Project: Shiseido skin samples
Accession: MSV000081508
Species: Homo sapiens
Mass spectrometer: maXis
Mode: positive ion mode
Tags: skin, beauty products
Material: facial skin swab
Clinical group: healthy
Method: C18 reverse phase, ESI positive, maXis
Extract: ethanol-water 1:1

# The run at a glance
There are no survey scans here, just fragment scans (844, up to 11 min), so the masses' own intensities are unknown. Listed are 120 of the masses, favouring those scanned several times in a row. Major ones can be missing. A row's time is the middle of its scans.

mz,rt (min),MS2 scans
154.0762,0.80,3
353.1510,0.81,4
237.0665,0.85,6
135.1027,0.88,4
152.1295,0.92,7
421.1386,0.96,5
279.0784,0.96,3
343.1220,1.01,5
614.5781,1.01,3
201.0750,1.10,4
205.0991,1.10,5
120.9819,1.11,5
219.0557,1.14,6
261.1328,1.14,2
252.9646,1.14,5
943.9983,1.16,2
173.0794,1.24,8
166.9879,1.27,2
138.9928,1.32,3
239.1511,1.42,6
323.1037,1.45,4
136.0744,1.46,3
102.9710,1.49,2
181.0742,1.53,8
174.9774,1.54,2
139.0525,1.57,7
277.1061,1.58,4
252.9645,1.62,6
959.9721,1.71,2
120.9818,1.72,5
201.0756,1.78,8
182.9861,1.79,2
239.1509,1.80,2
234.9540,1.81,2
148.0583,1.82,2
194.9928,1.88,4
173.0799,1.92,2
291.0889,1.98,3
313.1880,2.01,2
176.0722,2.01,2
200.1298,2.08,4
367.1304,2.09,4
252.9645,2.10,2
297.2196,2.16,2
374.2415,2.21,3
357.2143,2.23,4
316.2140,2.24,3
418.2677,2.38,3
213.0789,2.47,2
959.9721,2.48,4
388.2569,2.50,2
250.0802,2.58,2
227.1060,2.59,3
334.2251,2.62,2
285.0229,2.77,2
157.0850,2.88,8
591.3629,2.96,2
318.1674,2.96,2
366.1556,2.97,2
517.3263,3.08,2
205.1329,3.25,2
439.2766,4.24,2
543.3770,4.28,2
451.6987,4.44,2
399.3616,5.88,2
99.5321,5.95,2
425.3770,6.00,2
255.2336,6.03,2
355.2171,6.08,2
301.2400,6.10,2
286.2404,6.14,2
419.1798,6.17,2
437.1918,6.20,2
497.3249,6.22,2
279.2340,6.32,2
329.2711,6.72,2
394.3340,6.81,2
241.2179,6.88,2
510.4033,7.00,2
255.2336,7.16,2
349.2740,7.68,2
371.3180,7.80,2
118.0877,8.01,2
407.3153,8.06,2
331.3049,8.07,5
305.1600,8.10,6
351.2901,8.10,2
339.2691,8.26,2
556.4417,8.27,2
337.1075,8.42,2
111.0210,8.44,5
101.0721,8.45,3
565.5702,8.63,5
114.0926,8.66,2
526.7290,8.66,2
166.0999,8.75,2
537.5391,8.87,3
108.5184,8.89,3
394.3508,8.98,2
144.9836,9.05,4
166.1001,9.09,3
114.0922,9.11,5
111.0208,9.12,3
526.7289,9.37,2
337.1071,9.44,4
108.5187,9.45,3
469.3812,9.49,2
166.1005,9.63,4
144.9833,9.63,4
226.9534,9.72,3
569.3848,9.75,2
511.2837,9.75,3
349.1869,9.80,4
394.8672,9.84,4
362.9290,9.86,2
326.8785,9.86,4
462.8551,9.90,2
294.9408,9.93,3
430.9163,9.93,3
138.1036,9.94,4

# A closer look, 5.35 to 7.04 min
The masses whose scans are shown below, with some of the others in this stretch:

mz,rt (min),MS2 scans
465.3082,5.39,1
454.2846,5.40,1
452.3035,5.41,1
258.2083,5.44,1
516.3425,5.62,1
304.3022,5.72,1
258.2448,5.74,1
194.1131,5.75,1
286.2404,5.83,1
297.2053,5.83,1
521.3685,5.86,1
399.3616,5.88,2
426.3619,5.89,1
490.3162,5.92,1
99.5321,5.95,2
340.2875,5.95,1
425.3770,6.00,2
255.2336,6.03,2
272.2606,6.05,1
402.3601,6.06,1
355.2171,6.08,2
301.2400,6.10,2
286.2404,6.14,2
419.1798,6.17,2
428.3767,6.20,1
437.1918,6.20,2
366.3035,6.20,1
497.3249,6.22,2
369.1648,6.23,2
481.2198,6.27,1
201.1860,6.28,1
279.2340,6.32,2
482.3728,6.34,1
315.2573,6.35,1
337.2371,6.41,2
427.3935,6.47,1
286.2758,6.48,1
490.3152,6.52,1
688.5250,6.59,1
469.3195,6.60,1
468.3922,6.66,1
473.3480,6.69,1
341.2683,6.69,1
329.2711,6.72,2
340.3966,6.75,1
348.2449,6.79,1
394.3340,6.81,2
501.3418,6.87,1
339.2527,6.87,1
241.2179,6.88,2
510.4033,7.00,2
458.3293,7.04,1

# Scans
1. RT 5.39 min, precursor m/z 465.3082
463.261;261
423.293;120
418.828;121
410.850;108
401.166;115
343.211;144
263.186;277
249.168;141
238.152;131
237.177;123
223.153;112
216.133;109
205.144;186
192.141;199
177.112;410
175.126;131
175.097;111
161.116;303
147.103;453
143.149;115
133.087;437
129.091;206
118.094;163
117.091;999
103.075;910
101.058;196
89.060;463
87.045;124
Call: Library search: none. No confident formula. Small ions: 89.060 C4H9O2+, 87.045 C4H7O2+. Often a marker: 89.060 (polyethylene glycol unit); isomers are possible.

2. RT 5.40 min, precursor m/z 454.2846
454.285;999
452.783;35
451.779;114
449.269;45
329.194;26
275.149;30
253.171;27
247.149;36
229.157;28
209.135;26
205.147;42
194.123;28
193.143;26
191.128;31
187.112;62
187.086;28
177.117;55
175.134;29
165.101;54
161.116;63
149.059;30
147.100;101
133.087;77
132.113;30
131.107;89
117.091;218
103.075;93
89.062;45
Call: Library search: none. No confident formula. Small ions: 89.062 C4H9O2+. Often a marker: 89.062 (polyethylene glycol unit); isomers are possible.

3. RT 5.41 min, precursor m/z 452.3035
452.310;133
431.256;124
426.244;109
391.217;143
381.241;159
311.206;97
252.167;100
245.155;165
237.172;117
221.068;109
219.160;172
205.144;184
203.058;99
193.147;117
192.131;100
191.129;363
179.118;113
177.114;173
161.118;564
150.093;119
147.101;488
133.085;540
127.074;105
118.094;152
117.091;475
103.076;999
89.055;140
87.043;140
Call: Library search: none. Ranked ion formulas (unconfirmed): C25H42NO6+, score 0.33. Small ions: 87.043 C4H7O2+.

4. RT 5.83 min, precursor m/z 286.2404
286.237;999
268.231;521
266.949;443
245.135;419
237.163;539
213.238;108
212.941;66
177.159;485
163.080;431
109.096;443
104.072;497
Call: Tentative composition C16H32NO3+. This scan alone may not settle the call.

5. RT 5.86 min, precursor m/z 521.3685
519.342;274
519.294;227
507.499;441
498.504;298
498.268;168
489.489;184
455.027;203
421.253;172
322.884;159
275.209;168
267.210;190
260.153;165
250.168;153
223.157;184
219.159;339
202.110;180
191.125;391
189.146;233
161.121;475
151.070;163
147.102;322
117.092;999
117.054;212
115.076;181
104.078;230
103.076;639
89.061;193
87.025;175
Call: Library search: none. No confident formula. Small ions: 117.054 C5H9O3+, 89.061 C4H9O2+. Often a marker: 89.061 (polyethylene glycol unit); isomers are possible.

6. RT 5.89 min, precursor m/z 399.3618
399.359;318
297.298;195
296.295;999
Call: Likely pendecamaine, CCCCCCCCCCCCCCCC(=O)NCCC[N+](C)(C)CC(=O)[O-] or a close isomer (C23H46N2O3, [M+H]+). Confidence 0.80. Likely class: Carboxylic acids and derivatives.
Peak assignments: 296.295 C19H38NO+; 399.359 C23H47N2O3+ (precursor)

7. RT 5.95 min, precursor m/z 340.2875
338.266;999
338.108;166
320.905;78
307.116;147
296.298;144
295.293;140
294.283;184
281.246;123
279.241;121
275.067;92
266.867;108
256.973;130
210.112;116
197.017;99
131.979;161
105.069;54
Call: Ion formula C20H38NO3+; adduct and structure open. This scan alone may not settle the call.

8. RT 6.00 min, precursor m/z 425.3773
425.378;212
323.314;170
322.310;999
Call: Tentatively CCCCCCCCC=CCCCCCCCC(=O)NCCC[N+](C)(C)CC(=O)[O-] or a related isomer (C25H48N2O3, [M+H]+). Confidence 0.69.
Peak assignments: 322.310 C21H40NO+; 425.378 C25H49N2O3+ (precursor)

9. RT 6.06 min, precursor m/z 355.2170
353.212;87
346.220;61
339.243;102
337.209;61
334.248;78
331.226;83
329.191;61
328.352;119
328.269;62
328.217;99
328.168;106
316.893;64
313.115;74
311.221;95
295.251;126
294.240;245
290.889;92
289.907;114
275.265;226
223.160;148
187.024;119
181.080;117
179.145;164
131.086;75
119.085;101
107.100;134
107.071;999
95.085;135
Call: Tentative composition C16H35O6S+. This scan alone may not settle the call.

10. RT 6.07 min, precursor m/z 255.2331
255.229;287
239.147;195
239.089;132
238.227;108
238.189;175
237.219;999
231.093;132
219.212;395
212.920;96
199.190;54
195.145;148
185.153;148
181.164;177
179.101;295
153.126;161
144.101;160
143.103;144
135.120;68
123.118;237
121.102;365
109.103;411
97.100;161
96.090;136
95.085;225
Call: Likely formula C16H30O2 ([M+H]+, ion C16H31O2+). Confidence 0.81.
Peak assignments: 95.085 C7H11+; 97.100 C7H13+; 109.103 C8H13+; 121.102 C9H13+; 123.118 C9H15+; 185.153 C11H21O2+; 219.212 C16H27+; 237.219 C16H29O+; 255.229 C16H31O2+ (precursor)
Structure candidates for C16H30O2 [M+H]+, most likely first: 13% 5-hexadecanolide, CCCCCCCCCCCC1CCCC(=O)O1; 87% something else

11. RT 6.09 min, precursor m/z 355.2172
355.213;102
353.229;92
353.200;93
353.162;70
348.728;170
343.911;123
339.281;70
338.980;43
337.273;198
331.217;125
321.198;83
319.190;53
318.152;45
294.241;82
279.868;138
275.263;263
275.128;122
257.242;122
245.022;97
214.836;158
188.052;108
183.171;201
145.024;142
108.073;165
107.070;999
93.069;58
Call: Tentative composition C16H35O6S+. This scan alone may not settle the call. Some main peaks are unassigned, so the spectrum may be mixed.

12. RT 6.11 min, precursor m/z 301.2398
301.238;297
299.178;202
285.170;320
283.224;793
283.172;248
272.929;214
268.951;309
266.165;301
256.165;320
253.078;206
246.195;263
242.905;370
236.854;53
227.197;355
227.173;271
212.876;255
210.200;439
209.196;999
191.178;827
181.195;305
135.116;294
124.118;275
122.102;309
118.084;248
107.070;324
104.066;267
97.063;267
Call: Ion formula C17H33O4+; adduct and structure open. This scan alone may not settle the call. Some main peaks are unassigned, so the spectrum may be mixed.

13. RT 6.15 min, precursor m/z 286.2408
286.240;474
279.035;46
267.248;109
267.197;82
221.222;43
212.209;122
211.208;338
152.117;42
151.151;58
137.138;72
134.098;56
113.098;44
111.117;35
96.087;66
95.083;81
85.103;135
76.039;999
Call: Likely Gly-C14:0, CCCCCCCCCCCCCC(=O)NCC(=O)O or a close isomer (C16H31NO3, [M+H]+). Confidence 0.77. Likely class: Carboxylic acids and derivatives. This scan alone may not settle the call.
Peak assignments: 76.039 C2H6NO2+; 113.098 C7H13O+; 134.098 C9H12N+; 211.208 C14H27O+; 286.240 C16H32NO3+ (precursor)
Structure candidates for C16H31NO3 [M+H]+, most likely first: 35% Gly-C14:0, CCCCCCCCCCCCCC(=O)NCC(=O)O; 65% something else

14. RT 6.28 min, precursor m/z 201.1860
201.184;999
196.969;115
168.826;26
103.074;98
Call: Tentative composition C12H25O2+.

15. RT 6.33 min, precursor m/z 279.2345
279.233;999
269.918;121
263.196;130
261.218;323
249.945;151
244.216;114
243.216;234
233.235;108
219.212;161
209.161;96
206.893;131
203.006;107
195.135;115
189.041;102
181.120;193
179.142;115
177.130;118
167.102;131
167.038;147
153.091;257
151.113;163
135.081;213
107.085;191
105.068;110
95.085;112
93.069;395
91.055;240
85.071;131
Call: Tentative composition C18H31O2+.

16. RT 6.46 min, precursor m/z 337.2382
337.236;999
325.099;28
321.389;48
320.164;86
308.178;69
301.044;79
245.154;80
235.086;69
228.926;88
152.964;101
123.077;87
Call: Tentative composition C20H33O4+. This scan alone may not settle the call.

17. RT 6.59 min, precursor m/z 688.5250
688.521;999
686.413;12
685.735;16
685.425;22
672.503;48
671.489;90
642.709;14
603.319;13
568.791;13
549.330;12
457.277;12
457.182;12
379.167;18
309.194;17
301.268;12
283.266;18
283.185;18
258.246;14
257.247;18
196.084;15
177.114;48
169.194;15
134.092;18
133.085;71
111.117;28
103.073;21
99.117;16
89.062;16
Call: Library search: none. No confident formula. Small ions: 169.194 C12H25+, 111.117 C8H15+, 99.117 C7H15+.

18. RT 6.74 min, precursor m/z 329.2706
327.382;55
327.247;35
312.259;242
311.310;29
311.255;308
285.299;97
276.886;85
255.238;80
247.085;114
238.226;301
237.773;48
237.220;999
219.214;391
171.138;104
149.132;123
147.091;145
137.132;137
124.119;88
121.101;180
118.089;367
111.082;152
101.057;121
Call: A weak lead: MG 16:1, C19H36O4, [M+H]+. This scan alone may not settle the call. Confidence 0.54.
Peak assignments: 111.082 C7H11O+; 121.101 C9H13+; 137.132 C10H17+; 149.132 C11H17+; 171.138 C10H19O2+; 237.220 C16H29O+; 311.255 C19H35O3+

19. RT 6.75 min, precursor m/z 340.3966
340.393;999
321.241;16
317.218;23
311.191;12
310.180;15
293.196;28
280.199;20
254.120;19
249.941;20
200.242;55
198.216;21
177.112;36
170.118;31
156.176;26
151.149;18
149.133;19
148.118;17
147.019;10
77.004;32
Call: Tentative composition C23H50N+. This scan alone may not settle the call.

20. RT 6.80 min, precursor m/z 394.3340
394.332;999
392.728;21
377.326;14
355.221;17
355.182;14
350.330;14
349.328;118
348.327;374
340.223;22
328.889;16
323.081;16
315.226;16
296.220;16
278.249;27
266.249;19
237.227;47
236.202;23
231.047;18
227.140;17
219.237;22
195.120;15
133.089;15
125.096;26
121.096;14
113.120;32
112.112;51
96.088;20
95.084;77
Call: Tentative composition C24H44NO3+. Confidence 0.67.
Peak assignments: 95.084 C7H11+; 112.112 C7H14N+; 125.096 C8H13O+; 236.202 C15H26NO+; 266.249 C17H32NO+; 278.249 C18H32NO+; 296.220 C17H30NO3+; 348.327 C23H42NO+; 394.332 C24H44NO3+ (precursor)

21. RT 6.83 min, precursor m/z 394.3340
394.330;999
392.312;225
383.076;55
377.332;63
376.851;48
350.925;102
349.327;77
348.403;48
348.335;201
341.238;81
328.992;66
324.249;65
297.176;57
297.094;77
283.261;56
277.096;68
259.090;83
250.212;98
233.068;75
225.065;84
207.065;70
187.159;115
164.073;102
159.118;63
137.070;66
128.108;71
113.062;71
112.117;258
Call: Tentative composition C24H44NO3+. This scan alone may not settle the call.

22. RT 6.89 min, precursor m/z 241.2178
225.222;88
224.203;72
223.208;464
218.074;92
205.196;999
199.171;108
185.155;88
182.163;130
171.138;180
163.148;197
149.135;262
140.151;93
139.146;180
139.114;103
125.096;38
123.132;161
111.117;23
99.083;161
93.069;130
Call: Likely formula C15H28O2 ([M+H]+, ion C15H29O2+). Confidence 0.86.
Peak assignments: 93.069 C7H9+; 139.146 C10H19+; 163.148 C12H19+; 171.138 C10H19O2+; 185.155 C11H21O2+; 199.171 C12H23O2+; 205.196 C15H25+; 223.208 C15H27O+
Structure candidates for C15H28O2 [M+H]+, most likely first: 11% 11-pentyl-oxacycloundecan-2-one, CCCCCC1CCCCCCCCC(=O)O1; 6% 14-ethyl-oxacyclotetradecan-2-one, CCC1CCCCCCCCCCCC(=O)O1; 5% 10-hexyloxecan-2-one, CCCCCCC1CCCCCCCC(=O)O1; 78% something else

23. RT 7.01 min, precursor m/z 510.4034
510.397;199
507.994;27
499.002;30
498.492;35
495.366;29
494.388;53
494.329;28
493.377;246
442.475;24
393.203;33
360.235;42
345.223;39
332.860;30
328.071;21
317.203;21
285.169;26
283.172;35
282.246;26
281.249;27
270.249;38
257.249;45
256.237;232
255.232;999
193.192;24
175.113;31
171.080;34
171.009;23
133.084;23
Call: Tentative composition C26H56NO8+. Another ion of the same compound would help confirm this. Confidence 0.51.
Peak assignments: 255.232 C16H31O2+; 257.249 C16H33O2+; 493.377 C26H53O8+; 510.397 C26H56NO8+ (precursor)

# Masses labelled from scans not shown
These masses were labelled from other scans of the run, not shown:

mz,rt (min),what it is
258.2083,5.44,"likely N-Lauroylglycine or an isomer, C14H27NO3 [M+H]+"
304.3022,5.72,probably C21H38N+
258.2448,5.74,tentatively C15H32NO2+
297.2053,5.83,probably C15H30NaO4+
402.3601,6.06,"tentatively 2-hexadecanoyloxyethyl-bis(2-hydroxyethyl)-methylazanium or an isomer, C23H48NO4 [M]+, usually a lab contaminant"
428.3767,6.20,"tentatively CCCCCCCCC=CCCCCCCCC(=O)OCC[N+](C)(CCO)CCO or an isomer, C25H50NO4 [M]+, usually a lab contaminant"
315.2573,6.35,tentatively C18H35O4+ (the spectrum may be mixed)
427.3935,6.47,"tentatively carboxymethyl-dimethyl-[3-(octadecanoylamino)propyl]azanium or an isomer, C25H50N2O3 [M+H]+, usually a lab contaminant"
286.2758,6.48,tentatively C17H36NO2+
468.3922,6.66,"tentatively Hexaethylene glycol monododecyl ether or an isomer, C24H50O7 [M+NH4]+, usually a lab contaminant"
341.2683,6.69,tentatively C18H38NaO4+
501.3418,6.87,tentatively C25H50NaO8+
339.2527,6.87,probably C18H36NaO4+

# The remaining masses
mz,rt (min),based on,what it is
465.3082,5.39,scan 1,not assigned
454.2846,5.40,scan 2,not assigned
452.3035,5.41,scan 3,not assigned
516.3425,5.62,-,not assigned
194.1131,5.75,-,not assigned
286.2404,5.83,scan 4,tentatively C16H32NO3+
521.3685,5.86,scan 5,not assigned
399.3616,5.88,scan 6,"likely pendecamaine or an isomer, C23H46N2O3 [M+H]+, usually a lab contaminant"
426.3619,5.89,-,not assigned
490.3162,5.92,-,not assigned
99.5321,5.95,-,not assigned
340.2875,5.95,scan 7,probably C20H38NO3+
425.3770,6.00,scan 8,"tentatively CCCCCCCCC=CCCCCCCCC(=O)NCCC[N+](C)(C)CC(=O)[O-] or an isomer, C25H48N2O3 [M+H]+, usually a lab contaminant"
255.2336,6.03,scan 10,probably C16H30O2 [M+H]+
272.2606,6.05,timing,probably [M+NH4]+ of the molecule that gives 255.2336 (C16H30O2)
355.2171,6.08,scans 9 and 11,tentatively C16H35O6S+
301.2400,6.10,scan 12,probably C17H33O4+ (the spectrum may be mixed)
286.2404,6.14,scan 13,"likely Gly-C14:0 or an isomer, C16H31NO3 [M+H]+"
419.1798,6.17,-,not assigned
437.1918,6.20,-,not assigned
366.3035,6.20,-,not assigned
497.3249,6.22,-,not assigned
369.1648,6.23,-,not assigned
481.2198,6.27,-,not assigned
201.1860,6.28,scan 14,tentatively C12H25O2+
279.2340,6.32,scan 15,tentatively C18H31O2+
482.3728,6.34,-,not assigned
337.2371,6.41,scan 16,tentatively C20H33O4+
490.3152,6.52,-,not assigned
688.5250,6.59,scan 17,not assigned
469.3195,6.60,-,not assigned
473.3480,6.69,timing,"probably [M+Na]+ of the molecule that gives 468.3922 (tentatively Hexaethylene glycol monododecyl ether or an isomer), usually a lab contaminant"
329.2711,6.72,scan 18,"tentatively MG 16:1, C19H36O4 [M+H]+"
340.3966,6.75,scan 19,tentatively C23H50N+
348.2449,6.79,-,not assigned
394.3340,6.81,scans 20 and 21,tentatively C24H44NO3+
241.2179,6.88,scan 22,probably C15H28O2 [M+H]+
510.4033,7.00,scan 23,tentatively C26H56NO8+
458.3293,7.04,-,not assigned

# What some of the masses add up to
- At 6.03 min, 2 masses probably come from one molecule, C16H30O2: 255.2336 [M+H]+ and 272.2606 [M+NH4]+.
- At 6.66 min, 2 masses probably come from one molecule, tentatively Hexaethylene glycol monododecyl ether or an isomer (C24H50O7), usually a lab contaminant: 468.3922 [M+NH4]+ and 473.3480 [M+Na]+.